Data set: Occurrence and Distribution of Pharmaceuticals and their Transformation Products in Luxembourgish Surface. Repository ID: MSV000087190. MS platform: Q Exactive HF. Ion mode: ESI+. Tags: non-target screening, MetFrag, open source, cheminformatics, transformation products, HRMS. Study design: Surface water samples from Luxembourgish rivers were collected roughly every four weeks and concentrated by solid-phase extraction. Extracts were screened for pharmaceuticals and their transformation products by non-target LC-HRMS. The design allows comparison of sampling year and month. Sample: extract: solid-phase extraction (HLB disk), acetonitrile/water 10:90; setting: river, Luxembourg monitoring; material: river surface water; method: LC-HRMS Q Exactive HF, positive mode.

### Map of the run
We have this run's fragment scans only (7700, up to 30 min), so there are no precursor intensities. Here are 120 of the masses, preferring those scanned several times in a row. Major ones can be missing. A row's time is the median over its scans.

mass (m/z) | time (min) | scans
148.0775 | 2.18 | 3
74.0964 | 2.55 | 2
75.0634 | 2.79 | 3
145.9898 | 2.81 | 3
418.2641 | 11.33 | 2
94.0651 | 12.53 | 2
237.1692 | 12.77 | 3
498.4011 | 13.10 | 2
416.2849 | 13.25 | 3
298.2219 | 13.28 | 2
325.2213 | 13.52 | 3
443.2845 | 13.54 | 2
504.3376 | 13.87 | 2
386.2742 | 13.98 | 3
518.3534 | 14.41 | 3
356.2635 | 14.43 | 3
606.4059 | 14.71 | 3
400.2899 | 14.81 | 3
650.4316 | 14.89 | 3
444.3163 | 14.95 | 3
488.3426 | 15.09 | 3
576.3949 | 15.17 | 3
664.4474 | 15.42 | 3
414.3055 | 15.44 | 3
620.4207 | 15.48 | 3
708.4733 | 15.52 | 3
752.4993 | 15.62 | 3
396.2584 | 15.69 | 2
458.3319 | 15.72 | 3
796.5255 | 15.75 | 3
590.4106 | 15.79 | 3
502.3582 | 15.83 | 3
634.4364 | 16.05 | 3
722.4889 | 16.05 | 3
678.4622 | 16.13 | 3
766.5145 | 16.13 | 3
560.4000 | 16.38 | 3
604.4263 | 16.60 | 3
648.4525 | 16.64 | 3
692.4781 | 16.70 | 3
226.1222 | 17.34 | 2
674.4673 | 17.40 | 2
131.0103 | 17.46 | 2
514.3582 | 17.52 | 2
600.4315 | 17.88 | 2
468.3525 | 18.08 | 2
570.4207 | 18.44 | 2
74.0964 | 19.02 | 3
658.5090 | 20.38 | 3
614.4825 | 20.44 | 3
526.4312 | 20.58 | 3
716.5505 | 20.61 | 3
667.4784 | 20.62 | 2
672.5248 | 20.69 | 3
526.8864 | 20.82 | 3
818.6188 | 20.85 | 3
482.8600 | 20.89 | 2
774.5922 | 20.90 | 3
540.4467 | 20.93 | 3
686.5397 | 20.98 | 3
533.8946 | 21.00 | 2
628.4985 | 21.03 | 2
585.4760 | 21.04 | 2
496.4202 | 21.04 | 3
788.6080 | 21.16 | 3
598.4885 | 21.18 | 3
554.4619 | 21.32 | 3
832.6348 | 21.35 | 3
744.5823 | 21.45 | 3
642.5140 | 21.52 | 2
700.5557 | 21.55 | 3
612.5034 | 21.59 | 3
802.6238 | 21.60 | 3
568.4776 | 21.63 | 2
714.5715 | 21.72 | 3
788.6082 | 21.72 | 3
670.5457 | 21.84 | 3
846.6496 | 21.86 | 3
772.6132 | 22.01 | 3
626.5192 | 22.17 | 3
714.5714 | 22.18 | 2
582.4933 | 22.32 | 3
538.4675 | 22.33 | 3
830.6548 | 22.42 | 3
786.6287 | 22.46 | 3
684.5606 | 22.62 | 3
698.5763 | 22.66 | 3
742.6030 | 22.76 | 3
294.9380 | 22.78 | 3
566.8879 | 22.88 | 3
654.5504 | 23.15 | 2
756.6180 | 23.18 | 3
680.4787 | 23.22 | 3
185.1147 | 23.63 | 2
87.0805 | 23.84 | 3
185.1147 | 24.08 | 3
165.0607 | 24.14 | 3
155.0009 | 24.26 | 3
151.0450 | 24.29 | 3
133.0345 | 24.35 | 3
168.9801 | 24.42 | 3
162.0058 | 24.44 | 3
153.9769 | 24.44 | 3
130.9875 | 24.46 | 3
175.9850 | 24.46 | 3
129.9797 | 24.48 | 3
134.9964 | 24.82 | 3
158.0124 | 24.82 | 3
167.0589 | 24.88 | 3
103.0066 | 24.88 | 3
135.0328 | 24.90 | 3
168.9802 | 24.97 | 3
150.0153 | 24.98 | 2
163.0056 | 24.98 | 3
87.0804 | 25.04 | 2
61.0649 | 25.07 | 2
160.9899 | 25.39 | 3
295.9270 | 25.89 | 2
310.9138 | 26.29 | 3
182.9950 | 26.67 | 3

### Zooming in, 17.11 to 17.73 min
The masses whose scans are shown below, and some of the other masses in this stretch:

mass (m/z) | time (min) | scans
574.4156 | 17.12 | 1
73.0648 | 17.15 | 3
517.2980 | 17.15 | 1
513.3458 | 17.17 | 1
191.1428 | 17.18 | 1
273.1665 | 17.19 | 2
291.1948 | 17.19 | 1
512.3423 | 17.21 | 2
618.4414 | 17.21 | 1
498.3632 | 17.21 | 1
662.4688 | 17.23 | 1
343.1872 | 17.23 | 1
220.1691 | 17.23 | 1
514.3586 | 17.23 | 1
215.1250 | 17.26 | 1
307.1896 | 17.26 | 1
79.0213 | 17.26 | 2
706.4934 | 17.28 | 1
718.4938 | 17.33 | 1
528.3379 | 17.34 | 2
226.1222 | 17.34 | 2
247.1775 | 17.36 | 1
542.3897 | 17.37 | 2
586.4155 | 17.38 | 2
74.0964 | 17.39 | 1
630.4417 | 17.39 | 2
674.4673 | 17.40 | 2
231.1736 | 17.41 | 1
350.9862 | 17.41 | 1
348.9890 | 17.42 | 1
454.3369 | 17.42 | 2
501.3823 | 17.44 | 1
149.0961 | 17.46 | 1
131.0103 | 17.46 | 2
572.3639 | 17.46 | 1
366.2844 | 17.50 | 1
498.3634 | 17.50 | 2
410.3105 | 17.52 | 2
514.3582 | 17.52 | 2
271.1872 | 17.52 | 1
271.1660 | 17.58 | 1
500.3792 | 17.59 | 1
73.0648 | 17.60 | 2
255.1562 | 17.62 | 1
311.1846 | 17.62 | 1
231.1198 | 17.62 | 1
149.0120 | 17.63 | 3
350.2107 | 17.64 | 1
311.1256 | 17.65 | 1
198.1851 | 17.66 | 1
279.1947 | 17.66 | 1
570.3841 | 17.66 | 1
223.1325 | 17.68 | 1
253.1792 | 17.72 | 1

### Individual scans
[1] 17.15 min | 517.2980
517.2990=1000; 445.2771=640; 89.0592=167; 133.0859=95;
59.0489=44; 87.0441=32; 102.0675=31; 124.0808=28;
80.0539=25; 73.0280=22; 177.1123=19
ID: C24H46NaO10+; most likely C24H46O10 as [M+Na]+. No structure assigned. Estimated probability 0.71.
Peak assignments: 517.2990: C24H46NaO10+ precursor; 445.2771: C21H42NaO8+ (C3H4O2 lost); 133.0859: C6H13O3+; 89.0592: C4H9O2+; 87.0441: C4H7O2+; 59.0489: C3H7O+

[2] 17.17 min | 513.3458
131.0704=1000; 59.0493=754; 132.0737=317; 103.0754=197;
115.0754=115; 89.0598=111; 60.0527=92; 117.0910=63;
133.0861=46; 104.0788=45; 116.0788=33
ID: Fragments with one fitting formula: 131.0704 C6H11O3+, 115.0754 C6H11O2+, 103.0754 C5H11O2+, 89.0598 C4H9O2+, 59.0493 C3H7O+. Formula: undetermined. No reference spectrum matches.

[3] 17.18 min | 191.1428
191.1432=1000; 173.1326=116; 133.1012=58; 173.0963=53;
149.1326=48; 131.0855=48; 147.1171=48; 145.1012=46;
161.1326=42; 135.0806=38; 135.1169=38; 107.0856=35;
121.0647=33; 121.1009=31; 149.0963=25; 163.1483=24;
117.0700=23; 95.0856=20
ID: Composition C13H19O+; not identified further. Estimated probability 0.99.
Peak assignments: 191.1432: C13H19O+ precursor; 173.1326: C13H17+ (H2O lost); 163.1483: C12H19+ (CO lost); 161.1326: C12H17+ (CH2O lost); 149.1326: C11H17+ (C2H2O lost); 149.0963: C10H13O+ (C3H6 lost); 147.1171: C11H15+ (C2H4O lost); 145.1012: C11H13+ (C2H6O lost); 135.1169: C10H15+ (C3H4O lost); 135.0806: C9H11O+ (C4H8 lost); 133.1012: C10H13+ (C3H6O lost); 131.0855: C10H11+ (C3H8O lost); 121.1009: C9H13+ (C4H6O lost); 121.0647: C8H9O+ (C5H10 lost); 117.0700: C9H9+ (C4H10O lost); 107.0856: C8H11+ (C5H8O lost); 95.0856: C7H11+ (C6H8O lost)

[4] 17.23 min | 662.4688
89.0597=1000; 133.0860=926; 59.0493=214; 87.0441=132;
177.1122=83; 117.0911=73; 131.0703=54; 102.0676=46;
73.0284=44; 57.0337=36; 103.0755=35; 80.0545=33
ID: C31H68NO13+; most likely C31H64O13 as [M+NH4]+. No structure assigned. Estimated probability 0.72.
Peak assignments: 177.1122: C8H17O4+; 133.0860: C6H13O3+; 131.0703: C6H11O3+; 117.0911: C6H13O2+; 89.0597: C4H9O2+; 87.0441: C4H7O2+; 73.0284: C3H5O2+; 59.0493: C3H7O+
Candidates for C31H64O13 [M+NH4]+, with the chance of each: CCCCCCCOCCOCCOCCOCCOCCOCCOCCOCCOCCOCCOCCOCCO (19%); CC(CO)OCC(C)OCC(C)OCC(C)OCC(C)OCC(C)OCC(C)OCCOCCOCCOCCOCCO (in silico) (7%); none of these (74%)

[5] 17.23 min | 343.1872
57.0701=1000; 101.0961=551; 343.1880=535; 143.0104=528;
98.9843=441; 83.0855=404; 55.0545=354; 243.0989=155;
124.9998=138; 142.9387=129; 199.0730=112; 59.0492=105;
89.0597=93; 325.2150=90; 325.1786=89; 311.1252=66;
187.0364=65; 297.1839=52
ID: C14H32O7P+; most likely C14H31O7P as [M+H]+. No structure assigned. Estimated probability 0.95. Class: Organic phosphoric acids and derivatives.
Peak assignments: 343.1880: C14H32O7P+ precursor; 325.1786: C14H30O6P+ (H2O lost); 297.1839: C13H30O5P+ (CH2O2 lost); 243.0989: C8H20O6P+; 199.0730: C6H16O5P+; 187.0364: C4H12O6P+; 143.0104: C2H8O5P+; 124.9998: C2H6O4P+; 101.0961: C6H13O+; 98.9843: H4O4P+; 89.0597: C4H9O2+; 83.0855: C6H11+; 59.0492: C3H7O+; 57.0701: C4H9+; 55.0545: C4H7+

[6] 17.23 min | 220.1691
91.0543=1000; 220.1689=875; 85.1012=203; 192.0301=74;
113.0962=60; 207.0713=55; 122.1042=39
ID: Composition C14H22NO+; not identified further. Estimated probability 0.98.
Peak assignments: 220.1689: C14H22NO+ precursor; 113.0962: C7H13O+; 91.0543: C7H7+; 85.1012: C6H13+

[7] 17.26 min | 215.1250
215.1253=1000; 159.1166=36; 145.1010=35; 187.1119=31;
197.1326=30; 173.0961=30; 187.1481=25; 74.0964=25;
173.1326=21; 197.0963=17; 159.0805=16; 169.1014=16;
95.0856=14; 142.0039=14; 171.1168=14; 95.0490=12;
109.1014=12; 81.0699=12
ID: Fragments with one fitting formula: 74.0964 C4H12N+. Formula: undetermined. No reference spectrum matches.

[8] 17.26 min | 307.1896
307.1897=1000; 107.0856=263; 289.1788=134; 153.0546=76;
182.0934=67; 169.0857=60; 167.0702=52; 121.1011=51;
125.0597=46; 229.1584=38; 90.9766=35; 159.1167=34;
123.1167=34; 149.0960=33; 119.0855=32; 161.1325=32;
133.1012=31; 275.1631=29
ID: Composition C18H27O4+; not identified further. Estimated probability 0.98.
Peak assignments: 307.1897: C18H27O4+ precursor; 289.1788: C18H25O3+ (H2O lost); 275.1631: C17H23O3+ (CH4O lost); 229.1584: C16H21O+ (C2H6O3 lost); 182.0934: C10H14O3+•; 169.0857: C9H13O3+; 167.0702: C9H11O3+; 161.1325: C12H17+; 159.1167: C12H15+; 153.0546: C8H9O3+; 149.0960: C10H13O+; 133.1012: C10H13+; 125.0597: C7H9O2+; 123.1167: C9H15+; 121.1011: C9H13+; 119.0855: C9H11+; 107.0856: C8H11+

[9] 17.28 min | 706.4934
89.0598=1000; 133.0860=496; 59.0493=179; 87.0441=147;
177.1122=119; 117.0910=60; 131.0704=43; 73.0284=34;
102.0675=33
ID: Best ion formula, uncertain: C33H72NO14+. Estimated probability 0.53.
Peak assignments: 177.1122: C8H17O4+; 133.0860: C6H13O3+; 131.0704: C6H11O3+; 117.0910: C6H13O2+; 89.0598: C4H9O2+; 87.0441: C4H7O2+; 59.0493: C3H7O+

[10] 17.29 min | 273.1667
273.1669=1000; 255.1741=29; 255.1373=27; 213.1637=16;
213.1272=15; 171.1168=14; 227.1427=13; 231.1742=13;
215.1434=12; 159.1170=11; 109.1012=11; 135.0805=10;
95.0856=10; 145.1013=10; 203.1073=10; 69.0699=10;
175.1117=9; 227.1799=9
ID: Fragments with one fitting formula: 171.1168 C13H15+, 159.1170 C12H15+, 145.1013 C11H13+, 109.1012 C8H13+, 95.0856 C7H11+, 69.0699 C5H9+. Formula: undetermined. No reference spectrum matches.

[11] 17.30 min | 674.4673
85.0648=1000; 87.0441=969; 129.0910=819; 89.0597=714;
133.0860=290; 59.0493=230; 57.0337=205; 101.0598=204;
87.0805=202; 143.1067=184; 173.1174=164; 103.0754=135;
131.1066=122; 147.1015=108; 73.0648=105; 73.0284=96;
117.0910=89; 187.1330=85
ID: C32H68NO13+; most likely C32H64O13 as [M+NH4]+. No structure assigned. A better scan would help confirm this. Estimated probability 0.86.
Peak assignments: 187.1330: C10H19O3+; 173.1174: C9H17O3+; 147.1015: C7H15O3+; 143.1067: C8H15O2+; 133.0860: C6H13O3+; 131.1066: C7H15O2+; 129.0910: C7H13O2+; 117.0910: C6H13O2+; 103.0754: C5H11O2+; 101.0598: C5H9O2+; 89.0597: C4H9O2+; 87.0805: C5H11O+; 87.0441: C4H7O2+; 85.0648: C5H9O+; 73.0648: C4H9O+; 73.0284: C3H5O2+; 59.0493: C3H7O+; 57.0337: C3H5O+

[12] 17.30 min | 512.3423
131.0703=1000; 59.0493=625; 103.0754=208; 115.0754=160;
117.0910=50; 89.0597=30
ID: Elutes with scan 1, and the two masses fit one molecule, C24H46O10, as [M+Na]+ there and [M+NH4]+ here. The ion is then C24H50NO10+.
Peak assignments: 131.0703: C6H11O3+; 117.0910: C6H13O2+; 115.0754: C6H11O2+; 103.0754: C5H11O2+; 59.0493: C3H7O+

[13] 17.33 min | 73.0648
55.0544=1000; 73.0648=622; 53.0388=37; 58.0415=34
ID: C4H9O+; most likely C4H8O as [M+H]+. No structure assigned. Estimated probability 0.95. Class: Organooxygen compounds.
Peak assignments: 73.0648: C4H9O+ precursor; 55.0544: C4H7+ (H2O lost)
Candidates for C4H8O [M+H]+, with the chance of each: Butanone, CCC(C)=O (47%); 2-methylpropanal, CC(C)C=O (11%); none of these (42%)

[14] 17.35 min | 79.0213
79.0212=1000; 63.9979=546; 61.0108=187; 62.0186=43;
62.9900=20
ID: [M+H]+ of C2H6OS: Dimethyl sulfoxide, C[S+](C)[O-]. Estimated probability 0.90.
Peak assignments: 79.0212: C2H7OS+ precursor; 61.0108: C2H5S+ (H2O lost)
Candidates for C2H6OS [M+H]+, with the chance of each: Dimethyl sulfoxide, C[S+](C)[O-] (90%); none of these (10%)

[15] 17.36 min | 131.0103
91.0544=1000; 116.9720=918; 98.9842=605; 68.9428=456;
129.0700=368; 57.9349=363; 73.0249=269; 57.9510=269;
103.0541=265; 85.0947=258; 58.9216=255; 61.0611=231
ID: Reads as inorganic or metal-containing ion. Estimated probability 0.80.

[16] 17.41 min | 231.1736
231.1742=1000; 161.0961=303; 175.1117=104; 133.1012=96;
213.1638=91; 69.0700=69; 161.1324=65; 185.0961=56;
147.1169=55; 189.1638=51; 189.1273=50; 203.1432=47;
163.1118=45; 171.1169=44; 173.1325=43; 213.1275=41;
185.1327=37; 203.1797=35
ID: Composition C16H23O+; not identified further. Estimated probability 1.00.
Peak assignments: 231.1742: C16H23O+ precursor; 213.1638: C16H21+ (H2O lost); 203.1797: C15H23+ (CO lost); 203.1432: C14H19O+ (C2H4 lost); 189.1638: C14H21+ (C2H2O lost); 189.1273: C13H17O+ (C3H6 lost); 185.1327: C14H17+ (C2H6O lost); 175.1117: C12H15O+ (C4H8 lost); 173.1325: C13H17+ (C3H6O lost); 171.1169: C13H15+ (C3H8O lost); 163.1118: C11H15O+ (C5H8 lost); 161.1324: C12H17+ (C4H6O lost); 161.0961: C11H13O+ (C5H10 lost); 147.1169: C11H15+ (C5H8O lost); 133.1012: C10H13+ (C6H10O lost); 69.0700: C5H9+

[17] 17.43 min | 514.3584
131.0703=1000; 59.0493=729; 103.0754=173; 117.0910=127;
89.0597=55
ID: C24H52NO10+; most likely C24H48O10 as [M+NH4]+. No structure assigned. Estimated probability 0.98.
Peak assignments: 131.0703: C6H11O3+; 117.0910: C6H13O2+; 103.0754: C5H11O2+; 89.0597: C4H9O2+; 59.0493: C3H7O+
Candidates for C24H48O10 [M+NH4]+, with the chance of each: CC(O)COC(C)COC(C)COC(C)COC(C)COC(C)COC(C)COC(C)C(=O)O (in silico) (16%); CC(O)COC(C)COC(C)COC(C)C(=O)OC(C)COC(C)COC(C)COC(C)CO (8%); CC(O)COC(C)COC(C)COC(C)COC(C)COC(C)COC(C)COCCC(=O)O (4%); none of these (72%)

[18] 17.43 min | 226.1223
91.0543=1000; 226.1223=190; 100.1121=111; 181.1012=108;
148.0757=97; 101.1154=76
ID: Composition C15H16NO+; not identified further. Estimated probability 1.00.
Peak assignments: 226.1223: C15H16NO+ precursor; 181.1012: C14H13+ (CH3NO lost); 148.0757: C9H10NO+ (C6H6 lost); 91.0543: C7H7+

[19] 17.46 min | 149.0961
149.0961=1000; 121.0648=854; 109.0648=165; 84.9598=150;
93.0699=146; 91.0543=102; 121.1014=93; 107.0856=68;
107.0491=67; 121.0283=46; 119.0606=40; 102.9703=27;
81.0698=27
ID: Composition C10H13O+; not identified further. Estimated probability 1.00.
Peak assignments: 149.0961: C10H13O+ precursor; 121.1014: C9H13+ (CO lost); 121.0648: C8H9O+ (C2H4 lost); 109.0648: C7H9O+ (C3H4 lost); 107.0856: C8H11+ (C2H2O lost); 107.0491: C7H7O+ (C3H6 lost); 93.0699: C7H9+ (C3H4O lost); 91.0543: C7H7+ (C3H6O lost)

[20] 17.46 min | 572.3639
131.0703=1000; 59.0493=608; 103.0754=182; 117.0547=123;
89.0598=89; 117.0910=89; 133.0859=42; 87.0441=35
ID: C26H54NO12+; most likely C26H50O12 as [M+NH4]+. No structure assigned. Estimated probability 0.98.
Peak assignments: 133.0859: C6H13O3+; 131.0703: C6H11O3+; 117.0910: C6H13O2+; 117.0547: C5H9O3+; 103.0754: C5H11O2+; 89.0598: C4H9O2+; 59.0493: C3H7O+

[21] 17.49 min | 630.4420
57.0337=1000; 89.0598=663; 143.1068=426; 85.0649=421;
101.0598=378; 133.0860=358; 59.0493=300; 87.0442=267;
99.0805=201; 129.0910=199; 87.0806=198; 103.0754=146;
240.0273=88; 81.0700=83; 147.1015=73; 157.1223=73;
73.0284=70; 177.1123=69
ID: C30H64NO12+; most likely C30H60O12 as [M+NH4]+. No structure assigned. Estimated probability 0.96.
Peak assignments: 177.1123: C8H17O4+; 157.1223: C9H17O2+; 147.1015: C7H15O3+; 143.1068: C8H15O2+; 133.0860: C6H13O3+; 129.0910: C7H13O2+; 103.0754: C5H11O2+; 101.0598: C5H9O2+; 99.0805: C6H11O+; 89.0598: C4H9O2+; 87.0806: C5H11O+; 87.0442: C4H7O2+; 85.0649: C5H9O+; 81.0700: C6H9+; 73.0284: C3H5O2+; 59.0493: C3H7O+; 57.0337: C3H5O+

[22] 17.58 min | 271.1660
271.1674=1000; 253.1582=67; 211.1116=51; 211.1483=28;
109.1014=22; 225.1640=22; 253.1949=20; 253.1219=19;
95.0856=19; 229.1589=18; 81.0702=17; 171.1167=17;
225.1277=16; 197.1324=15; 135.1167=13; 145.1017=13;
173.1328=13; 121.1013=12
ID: Composition C16H24NaO2+; not identified further. This ion alone may not settle the call.

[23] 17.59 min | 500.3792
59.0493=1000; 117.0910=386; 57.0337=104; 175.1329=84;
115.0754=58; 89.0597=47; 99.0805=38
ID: Likely PPG (8), CC(O)COC(C)COC(C)COC(C)COC(C)COC(C)COC(C)COC(C)CO (C24H50O9, [M+NH4]+). Estimated probability 0.72. Class: Organooxygen compounds.
Peak assignments: 175.1329: C9H19O3+; 117.0910: C6H13O2+; 115.0754: C6H11O2+; 89.0597: C4H9O2+ from *COC(C)CO; 59.0493: C3H7O+; 57.0337: C3H5O+
Candidates for C24H50O9 [M+NH4]+, with the chance of each: PPG (8), CC(O)COC(C)COC(C)COC(C)COC(C)COC(C)COC(C)COC(C)CO (72%); CC(O)COC(C)COC(C)COC(C)COCC(C)OCC(C)OCC(C)OCC(C)O (6%); none of these (22%)

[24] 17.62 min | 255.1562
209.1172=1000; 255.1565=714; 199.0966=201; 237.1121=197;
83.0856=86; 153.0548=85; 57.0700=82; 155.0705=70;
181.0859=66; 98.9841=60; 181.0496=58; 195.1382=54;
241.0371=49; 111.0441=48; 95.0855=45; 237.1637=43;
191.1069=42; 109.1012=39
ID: Fragments with one fitting formula: 83.0856 C6H11+, 57.0700 C4H9+. Formula: undetermined. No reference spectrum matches.

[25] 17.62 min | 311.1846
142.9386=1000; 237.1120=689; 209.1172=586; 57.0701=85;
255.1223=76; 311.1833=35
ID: C17H27O5+; most likely C17H26O5 as [M+H]+. No structure assigned. A better scan would help confirm this. Estimated probability 0.79.
Peak assignments: 311.1833: C17H27O5+ precursor; 255.1223: C13H19O5+ (C4H8 lost); 237.1120: C13H17O4+ (C4H10O lost); 209.1172: C12H17O3+; 57.0701: C4H9+

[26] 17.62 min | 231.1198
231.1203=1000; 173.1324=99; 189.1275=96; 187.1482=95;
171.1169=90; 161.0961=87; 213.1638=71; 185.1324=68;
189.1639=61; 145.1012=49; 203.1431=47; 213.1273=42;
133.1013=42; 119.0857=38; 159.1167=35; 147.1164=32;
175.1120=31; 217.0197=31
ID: Fragments with one fitting formula: 173.1324 C13H17+, 171.1169 C13H15+, 159.1167 C12H15+, 147.1164 C11H15+, 145.1012 C11H13+, 133.1013 C10H13+, 119.0857 C9H11+. Formula: undetermined. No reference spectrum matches.

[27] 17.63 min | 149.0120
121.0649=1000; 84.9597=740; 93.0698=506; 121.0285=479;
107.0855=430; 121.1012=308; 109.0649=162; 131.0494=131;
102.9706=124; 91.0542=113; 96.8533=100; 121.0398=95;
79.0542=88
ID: Neutral losses: C2H6O to 102.9706. Formula: undetermined. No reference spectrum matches.

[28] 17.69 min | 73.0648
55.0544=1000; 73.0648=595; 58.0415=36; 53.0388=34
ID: C4H9O+; most likely C4H8O as [M+H]+. No structure assigned. Estimated probability 0.95. Class: Organooxygen compounds.
Peak assignments: 73.0648: C4H9O+ precursor; 55.0544: C4H7+ (H2O lost)
Candidates for C4H8O [M+H]+, with the chance of each: Butanone, CCC(C)=O (47%); 2-methylpropanal, CC(C)C=O (11%); none of these (42%)

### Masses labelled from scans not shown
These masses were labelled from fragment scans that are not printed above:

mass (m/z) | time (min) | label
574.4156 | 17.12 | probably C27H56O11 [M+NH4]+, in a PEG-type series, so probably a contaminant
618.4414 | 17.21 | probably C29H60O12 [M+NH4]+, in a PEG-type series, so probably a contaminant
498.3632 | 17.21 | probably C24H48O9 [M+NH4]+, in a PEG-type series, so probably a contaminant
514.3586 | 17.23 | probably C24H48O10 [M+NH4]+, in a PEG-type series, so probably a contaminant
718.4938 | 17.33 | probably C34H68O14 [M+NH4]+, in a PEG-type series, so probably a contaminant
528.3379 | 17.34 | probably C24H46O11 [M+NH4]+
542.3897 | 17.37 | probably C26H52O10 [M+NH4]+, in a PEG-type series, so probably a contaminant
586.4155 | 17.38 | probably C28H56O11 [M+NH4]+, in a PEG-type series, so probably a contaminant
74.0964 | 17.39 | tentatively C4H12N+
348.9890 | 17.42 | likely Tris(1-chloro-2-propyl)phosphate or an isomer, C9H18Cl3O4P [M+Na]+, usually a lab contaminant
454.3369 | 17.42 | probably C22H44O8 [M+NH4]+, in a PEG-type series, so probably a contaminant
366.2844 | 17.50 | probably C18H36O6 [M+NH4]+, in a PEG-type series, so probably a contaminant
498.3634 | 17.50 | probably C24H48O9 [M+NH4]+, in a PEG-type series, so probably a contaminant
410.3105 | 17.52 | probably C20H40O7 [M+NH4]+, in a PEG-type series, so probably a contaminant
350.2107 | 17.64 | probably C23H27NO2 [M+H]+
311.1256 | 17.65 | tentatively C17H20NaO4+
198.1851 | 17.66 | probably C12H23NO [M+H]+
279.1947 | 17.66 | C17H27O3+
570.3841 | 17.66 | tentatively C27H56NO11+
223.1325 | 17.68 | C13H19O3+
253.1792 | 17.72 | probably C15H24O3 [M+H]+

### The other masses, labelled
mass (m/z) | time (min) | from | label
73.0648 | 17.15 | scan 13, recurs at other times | probably C4H8O [M+H]+ (perhaps background, or a peak's tail)
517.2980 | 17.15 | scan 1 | probably C24H46O10 [M+Na]+
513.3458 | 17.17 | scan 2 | unassigned
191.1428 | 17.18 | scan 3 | C13H19O+
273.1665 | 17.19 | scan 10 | unassigned
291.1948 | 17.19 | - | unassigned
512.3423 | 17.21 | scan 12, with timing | probably [M+NH4]+ of the molecule that gives 517.2980 (C24H46O10)
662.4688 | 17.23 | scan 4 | probably C31H64O13 [M+NH4]+, in a PEG-type series, so probably a contaminant
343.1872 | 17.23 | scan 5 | probably C14H31O7P [M+H]+
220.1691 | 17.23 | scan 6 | C14H22NO+
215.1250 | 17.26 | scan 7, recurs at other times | unassigned (perhaps background, or a peak's tail)
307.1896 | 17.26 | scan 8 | C18H27O4+
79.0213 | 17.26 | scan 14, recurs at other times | Dimethyl sulfoxide, C2H6OS [M+H]+, usually a lab contaminant (perhaps background, or a peak's tail)
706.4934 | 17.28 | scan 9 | tentatively C33H72NO14+, in a PEG-type series, so probably a contaminant
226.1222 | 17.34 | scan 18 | C15H16NO+
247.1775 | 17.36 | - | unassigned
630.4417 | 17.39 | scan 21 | probably C30H60O12 [M+NH4]+, in a PEG-type series, so probably a contaminant
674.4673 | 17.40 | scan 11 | probably C32H64O13 [M+NH4]+, in a PEG-type series, so probably a contaminant
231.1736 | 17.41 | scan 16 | C16H23O+
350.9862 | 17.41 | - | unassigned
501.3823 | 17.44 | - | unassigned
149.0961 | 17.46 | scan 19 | C10H13O+
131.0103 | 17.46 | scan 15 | probably an inorganic or metal-containing ion
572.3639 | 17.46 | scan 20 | probably C26H50O12 [M+NH4]+
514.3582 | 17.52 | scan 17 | probably C24H48O10 [M+NH4]+
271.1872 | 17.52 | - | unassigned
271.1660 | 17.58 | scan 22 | probably C16H24NaO2+
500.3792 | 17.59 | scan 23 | likely PPG (8), C24H50O9 [M+NH4]+, usually a lab contaminant
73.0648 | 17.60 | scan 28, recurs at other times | probably C4H8O [M+H]+ (perhaps background, or a peak's tail)
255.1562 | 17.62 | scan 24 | unassigned
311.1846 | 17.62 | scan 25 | probably C17H26O5 [M+H]+
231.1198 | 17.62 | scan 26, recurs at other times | unassigned (perhaps background, or a peak's tail)
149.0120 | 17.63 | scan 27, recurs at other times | unassigned (perhaps background, or a peak's tail)

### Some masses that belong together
- At 17.15 min, 2 masses probably come from one molecule, C24H46O10: 517.2980 [M+Na]+ and 512.3423 [M+NH4]+.